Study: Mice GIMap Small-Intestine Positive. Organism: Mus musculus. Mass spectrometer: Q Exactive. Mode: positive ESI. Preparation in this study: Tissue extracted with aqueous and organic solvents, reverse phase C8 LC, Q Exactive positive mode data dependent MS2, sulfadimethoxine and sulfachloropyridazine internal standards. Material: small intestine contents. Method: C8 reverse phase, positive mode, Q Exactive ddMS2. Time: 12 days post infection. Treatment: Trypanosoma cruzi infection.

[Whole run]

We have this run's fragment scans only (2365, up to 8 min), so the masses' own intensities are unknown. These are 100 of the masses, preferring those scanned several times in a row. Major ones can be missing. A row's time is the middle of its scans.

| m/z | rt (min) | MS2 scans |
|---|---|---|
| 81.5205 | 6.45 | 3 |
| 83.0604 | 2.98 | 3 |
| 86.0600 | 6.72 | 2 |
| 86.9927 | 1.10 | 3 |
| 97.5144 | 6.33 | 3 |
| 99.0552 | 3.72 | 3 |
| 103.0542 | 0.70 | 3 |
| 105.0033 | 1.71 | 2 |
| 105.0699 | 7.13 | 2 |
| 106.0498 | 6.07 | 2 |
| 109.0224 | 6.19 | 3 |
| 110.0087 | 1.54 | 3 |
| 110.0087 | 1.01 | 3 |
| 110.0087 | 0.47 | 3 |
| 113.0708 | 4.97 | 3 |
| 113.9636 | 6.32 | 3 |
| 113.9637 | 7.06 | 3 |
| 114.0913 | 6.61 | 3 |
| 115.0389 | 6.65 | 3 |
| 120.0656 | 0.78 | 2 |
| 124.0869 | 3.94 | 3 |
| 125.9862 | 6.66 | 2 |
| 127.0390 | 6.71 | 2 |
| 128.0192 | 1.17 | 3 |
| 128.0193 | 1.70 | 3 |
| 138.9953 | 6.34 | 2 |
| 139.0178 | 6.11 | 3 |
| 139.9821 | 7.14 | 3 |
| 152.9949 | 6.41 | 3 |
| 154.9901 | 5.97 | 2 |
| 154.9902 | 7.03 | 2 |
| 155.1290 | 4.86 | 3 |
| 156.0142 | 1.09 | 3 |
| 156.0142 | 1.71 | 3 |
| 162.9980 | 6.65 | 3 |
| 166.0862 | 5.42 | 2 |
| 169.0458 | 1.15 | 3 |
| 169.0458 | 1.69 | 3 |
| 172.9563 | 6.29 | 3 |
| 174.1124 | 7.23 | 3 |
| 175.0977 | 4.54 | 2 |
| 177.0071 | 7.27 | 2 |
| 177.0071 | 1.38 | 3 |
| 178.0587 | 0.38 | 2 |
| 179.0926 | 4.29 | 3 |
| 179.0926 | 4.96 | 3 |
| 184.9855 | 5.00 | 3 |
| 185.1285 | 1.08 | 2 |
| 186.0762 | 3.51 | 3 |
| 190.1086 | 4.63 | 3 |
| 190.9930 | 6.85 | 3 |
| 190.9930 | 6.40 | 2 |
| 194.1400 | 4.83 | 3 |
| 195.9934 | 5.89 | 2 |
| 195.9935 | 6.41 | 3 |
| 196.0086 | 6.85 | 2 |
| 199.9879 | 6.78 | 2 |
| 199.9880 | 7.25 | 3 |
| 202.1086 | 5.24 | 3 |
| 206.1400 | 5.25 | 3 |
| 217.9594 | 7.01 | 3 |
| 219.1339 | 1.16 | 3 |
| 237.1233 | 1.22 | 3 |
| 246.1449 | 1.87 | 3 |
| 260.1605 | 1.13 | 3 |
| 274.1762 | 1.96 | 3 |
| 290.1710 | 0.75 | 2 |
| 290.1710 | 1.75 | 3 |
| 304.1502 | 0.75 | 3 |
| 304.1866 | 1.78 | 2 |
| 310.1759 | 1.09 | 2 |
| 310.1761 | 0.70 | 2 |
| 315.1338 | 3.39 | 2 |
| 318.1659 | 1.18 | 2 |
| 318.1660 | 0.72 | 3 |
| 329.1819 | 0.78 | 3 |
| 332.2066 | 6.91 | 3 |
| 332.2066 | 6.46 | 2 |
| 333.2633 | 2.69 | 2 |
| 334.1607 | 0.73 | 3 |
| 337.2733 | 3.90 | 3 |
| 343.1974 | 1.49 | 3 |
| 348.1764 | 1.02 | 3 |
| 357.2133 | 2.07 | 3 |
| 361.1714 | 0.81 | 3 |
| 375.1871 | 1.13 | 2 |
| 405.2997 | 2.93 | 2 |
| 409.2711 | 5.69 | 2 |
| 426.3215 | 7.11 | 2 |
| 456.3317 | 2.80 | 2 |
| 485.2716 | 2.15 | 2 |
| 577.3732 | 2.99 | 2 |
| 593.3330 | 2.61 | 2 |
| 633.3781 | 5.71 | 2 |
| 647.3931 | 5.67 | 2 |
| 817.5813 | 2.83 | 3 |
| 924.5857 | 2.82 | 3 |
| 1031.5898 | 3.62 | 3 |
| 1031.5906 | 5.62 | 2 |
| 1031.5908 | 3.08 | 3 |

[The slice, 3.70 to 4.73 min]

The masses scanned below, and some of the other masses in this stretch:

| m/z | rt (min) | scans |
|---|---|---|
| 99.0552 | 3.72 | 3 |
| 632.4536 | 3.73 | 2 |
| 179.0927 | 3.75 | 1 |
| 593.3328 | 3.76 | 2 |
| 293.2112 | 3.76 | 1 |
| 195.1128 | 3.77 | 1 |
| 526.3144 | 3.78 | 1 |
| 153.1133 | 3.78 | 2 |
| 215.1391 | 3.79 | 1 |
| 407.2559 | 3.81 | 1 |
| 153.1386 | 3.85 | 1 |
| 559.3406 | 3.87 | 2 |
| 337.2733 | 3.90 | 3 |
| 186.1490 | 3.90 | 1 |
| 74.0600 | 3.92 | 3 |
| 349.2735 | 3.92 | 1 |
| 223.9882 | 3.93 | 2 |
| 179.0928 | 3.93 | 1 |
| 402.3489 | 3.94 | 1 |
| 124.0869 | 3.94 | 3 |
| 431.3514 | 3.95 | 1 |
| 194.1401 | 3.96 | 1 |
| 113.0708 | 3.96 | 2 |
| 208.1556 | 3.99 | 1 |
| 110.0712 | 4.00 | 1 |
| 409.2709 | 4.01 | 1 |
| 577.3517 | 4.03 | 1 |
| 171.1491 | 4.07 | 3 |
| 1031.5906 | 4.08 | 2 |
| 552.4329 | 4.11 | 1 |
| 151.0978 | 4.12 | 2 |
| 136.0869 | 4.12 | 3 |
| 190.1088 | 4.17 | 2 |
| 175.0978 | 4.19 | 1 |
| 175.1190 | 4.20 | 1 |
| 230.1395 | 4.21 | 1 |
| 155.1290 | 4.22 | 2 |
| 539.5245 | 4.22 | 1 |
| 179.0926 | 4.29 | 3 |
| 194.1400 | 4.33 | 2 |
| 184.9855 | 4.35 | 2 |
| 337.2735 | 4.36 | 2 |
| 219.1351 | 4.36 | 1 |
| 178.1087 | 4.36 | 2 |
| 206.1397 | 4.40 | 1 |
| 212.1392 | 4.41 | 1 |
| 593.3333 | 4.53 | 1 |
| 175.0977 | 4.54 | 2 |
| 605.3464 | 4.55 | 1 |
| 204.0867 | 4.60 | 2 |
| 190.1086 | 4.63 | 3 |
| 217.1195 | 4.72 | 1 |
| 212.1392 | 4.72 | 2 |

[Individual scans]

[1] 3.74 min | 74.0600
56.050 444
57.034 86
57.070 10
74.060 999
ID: Tentatively Aminoacetone, CC(=O)CN (C3H7NO, [M+H]+).
Assigned peaks: 56.050: C3H6N+ (loss of H2O) | 57.034: C3H5O+ (loss of NH3) | 74.060: precursor
Structure candidates for C3H7NO [M+H]+, most likely first: 52% Aminoacetone, CC(=O)CN | 48% other

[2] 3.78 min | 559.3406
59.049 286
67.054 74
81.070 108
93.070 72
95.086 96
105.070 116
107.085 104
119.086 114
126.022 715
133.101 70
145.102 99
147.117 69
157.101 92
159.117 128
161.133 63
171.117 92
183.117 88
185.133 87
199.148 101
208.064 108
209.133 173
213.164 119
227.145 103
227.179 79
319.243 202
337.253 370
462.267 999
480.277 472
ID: Fragments with one fitting formula: 171.117 C13H15+, 161.133 C12H17+, 159.117 C12H15+, 157.101 C12H13+, 147.117 C11H15+, 145.102 C11H13+, 133.101 C10H13+, 119.086 C9H11+, 107.085 C8H11+, 105.070 C8H9+, 95.086 C7H11+, 93.070 C7H9+, 81.070 C6H9+, 67.054 C5H7+, 59.049 C3H7O+.

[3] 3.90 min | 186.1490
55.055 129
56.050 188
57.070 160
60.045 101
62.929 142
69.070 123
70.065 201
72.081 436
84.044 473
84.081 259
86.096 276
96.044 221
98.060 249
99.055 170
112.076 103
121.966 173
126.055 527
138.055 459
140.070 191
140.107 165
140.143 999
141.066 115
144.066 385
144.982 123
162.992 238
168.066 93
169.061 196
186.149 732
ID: Likely formula C10H19NO2 ([M+H]+, ion C10H20NO2+).
Assigned peaks: 55.055: C4H7+ | 56.050: C3H6N+ | 57.070: C4H9+ | 60.045: C2H6NO+ | 69.070: C5H9+ | 70.065: C4H8N+ | 72.081: C4H10N+ | 84.044: C4H6NO+ | 84.081: C5H10N+ | 86.096: C5H12N+ | 96.044: C5H6NO+ | 98.060: C5H8NO+ (loss of C5H12O) | 112.076: C6H10NO+ (loss of C4H10O) | 140.107: C8H14NO+ (loss of C2H6O) | 140.143: C9H18N+ (loss of CH2O2) | 186.149: precursor
Structure candidates for C10H19NO2 [M+H]+, most likely first: 6% 3-methyl-2-(pent-4-enylamino)butanoic acid, C=CCCCNC(C(=O)O)C(C)C | 5% 2-(cyclopentylamino)-3-methylbutanoic acid, CC(C)C(NC1CCCC1)C(=O)O | 4% 3-methyl-2-(3-methylbut-2-enylamino)butanoic acid, CC(C)=CCNC(C(=O)O)C(C)C | 85% other

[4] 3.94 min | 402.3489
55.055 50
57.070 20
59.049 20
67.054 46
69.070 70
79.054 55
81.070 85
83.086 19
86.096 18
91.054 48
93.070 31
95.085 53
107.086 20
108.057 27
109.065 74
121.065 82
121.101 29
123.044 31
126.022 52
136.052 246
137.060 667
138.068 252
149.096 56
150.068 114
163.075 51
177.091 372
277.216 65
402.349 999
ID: Fragments with one fitting formula: 149.096 C10H13O+, 137.060 C8H9O2+, 121.065 C8H9O+, 109.065 C7H9O+, 95.085 C7H11+, 91.054 C7H7+, 81.070 C6H9+, 79.054 C6H7+, 69.070 C5H9+, 67.054 C5H7+, 55.055 C4H7+.

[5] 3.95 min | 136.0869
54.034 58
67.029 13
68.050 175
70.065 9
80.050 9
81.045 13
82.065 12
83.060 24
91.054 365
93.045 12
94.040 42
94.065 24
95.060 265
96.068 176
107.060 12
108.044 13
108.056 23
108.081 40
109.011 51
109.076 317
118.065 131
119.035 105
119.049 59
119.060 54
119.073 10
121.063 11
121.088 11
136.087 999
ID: Ion formula C7H10N3+; adduct and structure open.
Assigned peaks: 54.034: C3H4N+ (loss of C4H6N2) | 68.050: C4H6N+ (loss of C3H4N2) | 83.060: C4H7N2+ (loss of C3H3N) | 94.040: C4H4N3+ (loss of C3H6) | 94.065: C6H8N+ (loss of CH2N2) | 95.060: C5H7N2+ (loss of C2H3N) | 108.056: C5H6N3+ (loss of C2H4) | 109.076: C6H9N2+ (loss of HCN) | 119.060: C7H7N2+ (loss of NH3) | 136.087: precursor

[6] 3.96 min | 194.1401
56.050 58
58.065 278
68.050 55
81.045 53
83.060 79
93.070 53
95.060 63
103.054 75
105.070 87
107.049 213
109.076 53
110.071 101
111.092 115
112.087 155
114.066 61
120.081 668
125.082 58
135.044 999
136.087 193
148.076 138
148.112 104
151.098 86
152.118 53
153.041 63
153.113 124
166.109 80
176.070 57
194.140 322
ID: Best ion formula, uncertain: C9H16N5+.
Assigned peaks: 56.050: C3H6N+ | 58.065: C3H8N+ | 68.050: C4H6N+ | 81.045: C4H5N2+ | 83.060: C4H7N2+ | 95.060: C5H7N2+ (loss of C4H9N3) | 109.076: C6H9N2+ (loss of C3H7N3) | 110.071: C5H8N3+ (loss of C4H8N2) | 111.092: C6H11N2+ (loss of C3H5N3) | 112.087: C5H10N3+ (loss of C4H6N2) | 125.082: C5H9N4+ (loss of C4H7N) | 136.087: C7H10N3+ (loss of C2H6N2) | 151.098: C7H11N4+ (loss of C2H5N) | 152.118: C8H14N3+ (loss of CH2N2) | 153.113: C7H13N4+ (loss of C2H3N) | 166.109: C7H12N5+ (loss of C2H4) | 194.140: precursor

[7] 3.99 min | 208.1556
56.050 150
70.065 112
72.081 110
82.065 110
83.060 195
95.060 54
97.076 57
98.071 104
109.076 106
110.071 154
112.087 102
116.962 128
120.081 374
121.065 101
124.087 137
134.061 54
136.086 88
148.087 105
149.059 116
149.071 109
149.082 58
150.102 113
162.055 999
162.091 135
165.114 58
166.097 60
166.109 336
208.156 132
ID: Ion formula C10H18N5+; adduct and structure open.
Assigned peaks: 56.050: C3H6N+ | 70.065: C4H8N+ | 72.081: C4H10N+ | 82.065: C5H8N+ | 83.060: C4H7N2+ | 95.060: C5H7N2+ | 97.076: C5H9N2+ | 98.071: C4H8N3+ | 109.076: C6H9N2+ (loss of C4H9N3) | 110.071: C5H8N3+ (loss of C5H10N2) | 112.087: C5H10N3+ (loss of C5H8N2) | 120.081: C8H10N+ (loss of C2H8N4) | 124.087: C6H10N3+ (loss of C4H8N2) | 136.086: C7H10N3+ (loss of C3H8N2) | 148.087: C8H10N3+ (loss of C2H8N2) | 149.082: C7H9N4+ (loss of C3H9N) | 150.102: C8H12N3+ (loss of C2H6N2) | 165.114: C8H13N4+ (loss of C2H5N) | 166.109: C7H12N5+ (loss of C3H6) | 208.156: precursor

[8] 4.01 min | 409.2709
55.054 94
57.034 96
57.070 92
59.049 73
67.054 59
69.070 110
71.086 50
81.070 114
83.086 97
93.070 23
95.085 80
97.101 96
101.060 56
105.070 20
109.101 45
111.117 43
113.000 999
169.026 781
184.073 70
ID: Likely formula C20H41O6P ([M+H]+, ion C20H42O6P+).
Assigned peaks: 55.054: C4H7+ | 57.034: C3H5O+ | 57.070: C4H9+ | 59.049: C3H7O+ | 67.054: C5H7+ | 69.070: C5H9+ | 71.086: C5H11+ | 81.070: C6H9+ | 83.086: C6H11+ | 95.085: C7H11+ | 97.101: C7H13+ | 101.060: C5H9O2+ | 109.101: C8H13+ | 111.117: C8H15+ | 113.000: CH6O4P+ | 169.026: C4H10O5P+
Structure candidates for C20H41O6P [M+H]+, most likely first: 19% CCCCCCCCCCCCCCCC1OCC(COP(=O)(O)OC)O1 (in silico) | 81% other

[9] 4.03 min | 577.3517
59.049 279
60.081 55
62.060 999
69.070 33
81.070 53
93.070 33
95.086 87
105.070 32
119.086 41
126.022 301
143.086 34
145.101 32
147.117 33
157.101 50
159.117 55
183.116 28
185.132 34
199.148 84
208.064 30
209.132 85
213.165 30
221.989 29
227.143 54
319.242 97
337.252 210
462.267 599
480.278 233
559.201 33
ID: Best ion formula, uncertain: C28H53N2O8S+.
Assigned peaks: 59.049: C3H7O+ | 60.081: C3H10N+ | 62.060: C2H8NO+ | 81.070: C6H9+ | 95.086: C7H11+ | 119.086: C9H11+ | 126.022: C2H8NO3S+ | 157.101: C12H13+ | 159.117: C12H15+ | 199.148: C15H19+ | 227.143: C16H19O+ | 319.242: C16H35N2O2S+ | 337.252: C16H37N2O3S+ | 462.267: C26H40NO4S+ | 480.278: C26H42NO5S+
Structure candidates for C28H49NO8S [M+NH4]+, most likely first: 12% CC(CCC(=O)NCCS(=O)(=O)O)C1CCC2C3C(O)CC4CC(OCCO)CCC4(C)C3CC(O)C12C (in silico) | 88% other

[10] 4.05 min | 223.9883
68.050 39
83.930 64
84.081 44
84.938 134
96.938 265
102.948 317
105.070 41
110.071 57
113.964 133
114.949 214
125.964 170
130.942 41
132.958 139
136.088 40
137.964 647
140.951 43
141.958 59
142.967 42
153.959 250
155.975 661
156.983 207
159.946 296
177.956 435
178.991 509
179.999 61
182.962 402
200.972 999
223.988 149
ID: Likely inorganic or metal-containing ion.

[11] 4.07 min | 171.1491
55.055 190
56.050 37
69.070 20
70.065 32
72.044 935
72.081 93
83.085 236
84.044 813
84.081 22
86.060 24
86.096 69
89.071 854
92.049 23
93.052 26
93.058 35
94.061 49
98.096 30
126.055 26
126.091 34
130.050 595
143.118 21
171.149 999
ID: Best ion formula, uncertain: C9H19N2O+.
Assigned peaks: 55.055: C4H7+ | 72.044: C3H6NO+ (loss of C6H13N) | 72.081: C4H10N+ (loss of C5H9NO) | 83.085: C6H11+ (loss of C3H8N2O) | 84.044: C4H6NO+ (loss of C5H13N) | 86.096: C5H12N+ (loss of C4H7NO) | 89.071: C3H9N2O+ (loss of C6H10) | 171.149: precursor

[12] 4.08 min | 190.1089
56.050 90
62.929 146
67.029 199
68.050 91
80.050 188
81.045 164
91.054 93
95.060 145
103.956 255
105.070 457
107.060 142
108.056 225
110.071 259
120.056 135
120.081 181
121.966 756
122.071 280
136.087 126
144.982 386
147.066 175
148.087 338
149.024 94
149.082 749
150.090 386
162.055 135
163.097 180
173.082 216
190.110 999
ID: Ion formula C9H12N5+; adduct and structure open. This scan alone may not settle the call.
Assigned peaks: 56.050: C3H6N+ | 67.029: C3H3N2+ | 68.050: C4H6N+ | 80.050: C5H6N+ | 81.045: C4H5N2+ | 95.060: C5H7N2+ (loss of C4H5N3) | 107.060: C6H7N2+ (loss of C3H5N3) | 108.056: C5H6N3+ (loss of C4H6N2) | 110.071: C5H8N3+ (loss of C4H4N2) | 120.056: C6H6N3+ (loss of C3H6N2) | 122.071: C6H8N3+ (loss of C3H4N2) | 136.087: C7H10N3+ (loss of C2H2N2) | 147.066: C7H7N4+ (loss of C2H5N) | 148.087: C8H10N3+ (loss of CH2N2) | 149.082: C7H9N4+ (loss of C2H3N) | 150.090: C7H10N4+• | 163.097: C8H11N4+ (loss of HCN) | 173.082: C9H9N4+ (loss of NH3) | 190.110: precursor

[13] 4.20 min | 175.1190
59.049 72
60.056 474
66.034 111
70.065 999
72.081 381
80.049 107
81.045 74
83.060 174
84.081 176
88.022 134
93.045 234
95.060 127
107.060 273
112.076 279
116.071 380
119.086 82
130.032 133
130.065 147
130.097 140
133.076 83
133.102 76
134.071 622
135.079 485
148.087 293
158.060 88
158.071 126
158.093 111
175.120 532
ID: Tentatively Arginine, NC(N)=NCCCC(N)C(=O)O (C6H14N4O2, [M+H]+). Likely class: Carboxylic acids and derivatives.
Assigned peaks: 59.049: C3H7O+ | 66.034: C4H4N+ | 70.065: C4H8N+ | 72.081: C4H10N+ | 80.049: C5H6N+ | 81.045: C4H5N2+ | 83.060: C4H7N2+ (loss of C2H8N2O2) | 84.081: C5H10N+ (loss of CH5N3O2) | 93.045: C5H5N2+ | 95.060: C5H7N2+ | 116.071: C5H10NO2+ (loss of CH5N3) | 130.097: C5H12N3O+ (loss of CH3NO) | 158.093: C6H12N3O2+ (loss of NH3) | 175.120: precursor
Structure candidates for C6H14N4O2 [M+H]+, most likely first: 65% Arginine, NC(N)=NCCCC(N)C(=O)O | 35% other

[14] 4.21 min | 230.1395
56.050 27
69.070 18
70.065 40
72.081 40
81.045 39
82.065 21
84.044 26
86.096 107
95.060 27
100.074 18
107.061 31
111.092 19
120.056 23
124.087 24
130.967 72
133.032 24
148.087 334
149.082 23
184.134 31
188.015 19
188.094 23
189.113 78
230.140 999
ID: Likely formula C12H15N5 ([M+H]+, ion C12H16N5+).
Assigned peaks: 56.050: C3H6N+ | 69.070: C5H9+ | 70.065: C4H8N+ | 72.081: C4H10N+ | 81.045: C4H5N2+ | 82.065: C5H8N+ | 86.096: C5H12N+ | 95.060: C5H7N2+ | 107.061: C6H7N2+ | 111.092: C6H11N2+ | 120.056: C6H6N3+ | 124.087: C6H10N3+ | 148.087: C8H10N3+ (loss of C4H6N2) | 149.082: C7H9N4+ (loss of C5H7N) | 188.094: C9H10N5+ (loss of C3H6) | 189.113: C10H13N4+ (loss of C2H3N) | 230.140: precursor

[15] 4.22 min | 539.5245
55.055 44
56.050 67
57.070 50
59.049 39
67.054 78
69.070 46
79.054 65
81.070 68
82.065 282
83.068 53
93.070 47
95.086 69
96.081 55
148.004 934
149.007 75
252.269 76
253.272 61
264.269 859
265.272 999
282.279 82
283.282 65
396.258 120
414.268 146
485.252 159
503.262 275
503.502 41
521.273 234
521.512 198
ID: Ion formula C34H68NO3+; adduct and structure open. What was isolated is the M+1 isotope of that ion.

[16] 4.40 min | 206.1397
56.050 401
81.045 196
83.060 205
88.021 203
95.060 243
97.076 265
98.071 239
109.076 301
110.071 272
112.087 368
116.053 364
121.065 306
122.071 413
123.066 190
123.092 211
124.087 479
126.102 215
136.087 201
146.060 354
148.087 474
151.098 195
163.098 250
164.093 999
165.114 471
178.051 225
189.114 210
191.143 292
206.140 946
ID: Best ion formula, uncertain: C10H16N5+.
Assigned peaks: 56.050: C3H6N+ | 81.045: C4H5N2+ | 83.060: C4H7N2+ | 95.060: C5H7N2+ | 97.076: C5H9N2+ | 98.071: C4H8N3+ | 109.076: C6H9N2+ (loss of C4H7N3) | 110.071: C5H8N3+ (loss of C5H8N2) | 112.087: C5H10N3+ (loss of C5H6N2) | 122.071: C6H8N3+ (loss of C4H8N2) | 123.066: C5H7N4+ (loss of C5H9N) | 123.092: C7H11N2+ (loss of C3H5N3) | 124.087: C6H10N3+ (loss of C4H6N2) | 126.102: C6H12N3+ (loss of C4H4N2) | 136.087: C7H10N3+ (loss of C3H6N2) | 148.087: C8H10N3+ (loss of C2H6N2) | 151.098: C7H11N4+ (loss of C3H5N) | 163.098: C8H11N4+ (loss of C2H5N) | 164.093: C7H10N5+ (loss of C3H6) | 165.114: C8H13N4+ (loss of C2H3N) | 189.114: C10H13N4+ (loss of NH3) | 206.140: precursor

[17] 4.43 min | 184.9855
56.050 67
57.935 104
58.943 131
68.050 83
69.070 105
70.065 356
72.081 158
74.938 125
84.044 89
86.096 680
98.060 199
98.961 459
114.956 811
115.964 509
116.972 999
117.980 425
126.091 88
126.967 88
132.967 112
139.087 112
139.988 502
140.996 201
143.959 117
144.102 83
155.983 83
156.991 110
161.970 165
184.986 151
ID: Likely inorganic or metal-containing ion.

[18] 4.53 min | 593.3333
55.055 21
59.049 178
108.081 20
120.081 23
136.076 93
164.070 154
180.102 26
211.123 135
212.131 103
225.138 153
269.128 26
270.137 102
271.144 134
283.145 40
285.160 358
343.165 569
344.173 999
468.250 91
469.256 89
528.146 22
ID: Likely formula C33H44N4O6 ([M+H]+, ion C33H45N4O6+).
Assigned peaks: 59.049: C3H7O+ | 136.076: C8H10NO+ | 164.070: C9H10NO2+ | 211.123: C14H15N2+ | 212.131: C14H16N2+• | 270.137: C16H18N2O2+• | 271.144: C16H19N2O2+ | 285.160: C17H21N2O2+ | 343.165: C19H23N2O4+ | 344.173: C19H24N2O4+• | 468.250: C26H34N3O5+
Structure candidates for C33H44N4O6 [M+H]+, most likely first: 17% CCC1=C(C)C(CC2=NC(=Cc3[nH]c(CC4NC(=O)C(C)C4CC)c(C)c3CCC(=O)O)C(CCC(=O)O)=C2C)NC1=O (in silico) | 83% other

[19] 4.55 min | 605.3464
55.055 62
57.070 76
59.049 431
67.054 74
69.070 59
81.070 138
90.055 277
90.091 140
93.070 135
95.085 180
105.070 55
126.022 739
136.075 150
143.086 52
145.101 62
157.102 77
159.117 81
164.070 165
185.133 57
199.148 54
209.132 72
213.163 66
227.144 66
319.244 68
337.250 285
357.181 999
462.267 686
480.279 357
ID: Fragments with one fitting formula: 159.117 C12H15+, 157.102 C12H13+, 145.101 C11H13+, 143.086 C11H11+, 136.075 C8H10NO+, 105.070 C8H9+, 95.085 C7H11+, 93.070 C7H9+, 90.091 C4H12NO+, 90.055 C3H8NO2+, 81.070 C6H9+, 69.070 C5H9+, 67.054 C5H7+, 59.049 C3H7O+, 57.070 C4H9+, 55.055 C4H7+. Commonly read as 136.075 (tyrosine immonium), though other structures fit.

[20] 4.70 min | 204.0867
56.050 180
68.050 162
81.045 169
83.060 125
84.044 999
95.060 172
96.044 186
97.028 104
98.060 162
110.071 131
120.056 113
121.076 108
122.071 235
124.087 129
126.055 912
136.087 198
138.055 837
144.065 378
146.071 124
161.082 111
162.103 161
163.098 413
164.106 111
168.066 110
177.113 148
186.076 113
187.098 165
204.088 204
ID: [M+H-H2O]+ of C8H15NO6; a weak lead is N-acetylglucosamine, CC(=O)NC1C(O)OC(CO)C(O)C1O or something close to it.
Assigned peaks: 56.050: C3H6N+ | 68.050: C4H6N+ | 84.044: C4H6NO+ | 96.044: C5H6NO+ | 97.028: C5H5O2+ | 98.060: C5H8NO+ | 126.055: C6H8NO2+ (loss of C2H6O3) | 138.055: C7H8NO2+ | 144.065: C6H10NO3+ (loss of C2H4O2) | 168.066: C8H10NO3+ (loss of 2 H2O) | 186.076: C8H12NO4+ (loss of H2O) | 204.088: precursor
Structure candidates for C8H15NO6 [M+H-H2O]+, most likely first: 31% N-acetylglucosamine, CC(=O)NC1C(O)OC(CO)C(O)C1O | 9% N-Acetyl-D-Mannosamine, CC(=O)NC(C=O)C(O)C(O)C(O)CO | 60% other

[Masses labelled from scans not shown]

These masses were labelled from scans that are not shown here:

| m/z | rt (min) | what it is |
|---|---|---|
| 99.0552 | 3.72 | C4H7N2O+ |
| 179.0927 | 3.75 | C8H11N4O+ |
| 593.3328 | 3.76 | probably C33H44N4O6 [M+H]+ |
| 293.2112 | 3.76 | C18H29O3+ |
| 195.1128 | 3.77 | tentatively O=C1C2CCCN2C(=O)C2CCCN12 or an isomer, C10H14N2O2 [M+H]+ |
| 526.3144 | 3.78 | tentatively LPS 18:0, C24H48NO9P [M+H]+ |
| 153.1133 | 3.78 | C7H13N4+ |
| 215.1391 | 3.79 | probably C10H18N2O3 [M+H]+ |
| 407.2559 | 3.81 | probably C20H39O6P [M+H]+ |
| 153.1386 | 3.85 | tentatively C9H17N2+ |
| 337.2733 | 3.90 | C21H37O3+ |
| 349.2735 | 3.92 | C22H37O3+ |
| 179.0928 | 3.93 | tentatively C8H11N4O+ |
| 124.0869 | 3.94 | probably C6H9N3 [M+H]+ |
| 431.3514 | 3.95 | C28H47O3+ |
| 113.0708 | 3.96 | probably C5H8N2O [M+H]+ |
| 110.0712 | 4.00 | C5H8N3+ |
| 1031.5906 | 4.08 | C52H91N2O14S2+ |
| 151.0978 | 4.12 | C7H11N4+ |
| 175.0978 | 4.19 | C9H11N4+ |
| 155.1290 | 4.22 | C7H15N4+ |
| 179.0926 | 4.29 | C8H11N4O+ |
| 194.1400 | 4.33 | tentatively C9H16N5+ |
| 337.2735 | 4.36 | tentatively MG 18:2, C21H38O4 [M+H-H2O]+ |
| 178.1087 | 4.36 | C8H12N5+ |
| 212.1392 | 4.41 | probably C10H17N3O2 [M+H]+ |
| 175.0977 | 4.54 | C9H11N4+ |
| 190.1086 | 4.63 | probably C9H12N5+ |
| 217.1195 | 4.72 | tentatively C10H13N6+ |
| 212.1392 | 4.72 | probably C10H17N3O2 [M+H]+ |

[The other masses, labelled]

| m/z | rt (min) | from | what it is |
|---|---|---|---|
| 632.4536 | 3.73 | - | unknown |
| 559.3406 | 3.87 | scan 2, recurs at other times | unknown (perhaps background, or a peak's tail) |
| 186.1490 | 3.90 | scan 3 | probably C10H19NO2 [M+H]+ |
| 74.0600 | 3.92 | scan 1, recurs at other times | tentatively Aminoacetone, C3H7NO [M+H]+ (perhaps background, or a peak's tail) |
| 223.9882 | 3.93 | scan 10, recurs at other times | probably an inorganic or metal-containing ion (perhaps background, or a peak's tail) |
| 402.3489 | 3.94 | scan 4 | unknown |
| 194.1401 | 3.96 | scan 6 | tentatively C9H16N5+ |
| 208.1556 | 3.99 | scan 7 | C10H18N5+ |
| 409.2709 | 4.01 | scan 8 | probably C20H41O6P [M+H]+ |
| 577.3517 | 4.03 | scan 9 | tentatively C28H53N2O8S+ |
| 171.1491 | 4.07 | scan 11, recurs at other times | tentatively C9H19N2O+ (perhaps background, or a peak's tail) |
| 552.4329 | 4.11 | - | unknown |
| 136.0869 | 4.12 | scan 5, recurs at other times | C7H10N3+ (perhaps background, or a peak's tail) |
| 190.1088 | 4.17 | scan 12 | probably C9H12N5+ |
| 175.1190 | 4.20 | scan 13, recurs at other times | tentatively Arginine, C6H14N4O2 [M+H]+ (perhaps background, or a peak's tail) |
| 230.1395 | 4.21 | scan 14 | probably C12H15N5 [M+H]+ |
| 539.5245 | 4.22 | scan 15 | perhaps an isotope peak of C34H68NO3+ |
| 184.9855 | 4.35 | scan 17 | probably an inorganic or metal-containing ion |
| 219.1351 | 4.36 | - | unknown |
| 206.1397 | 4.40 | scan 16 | tentatively C10H16N5+ |
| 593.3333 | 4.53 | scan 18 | probably C33H44N4O6 [M+H]+ |
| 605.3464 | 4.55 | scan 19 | unknown |
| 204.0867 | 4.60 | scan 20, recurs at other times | tentatively N-acetylglucosamine or an isomer, C8H15NO6 [M+H-H2O]+ (perhaps background, or a peak's tail) |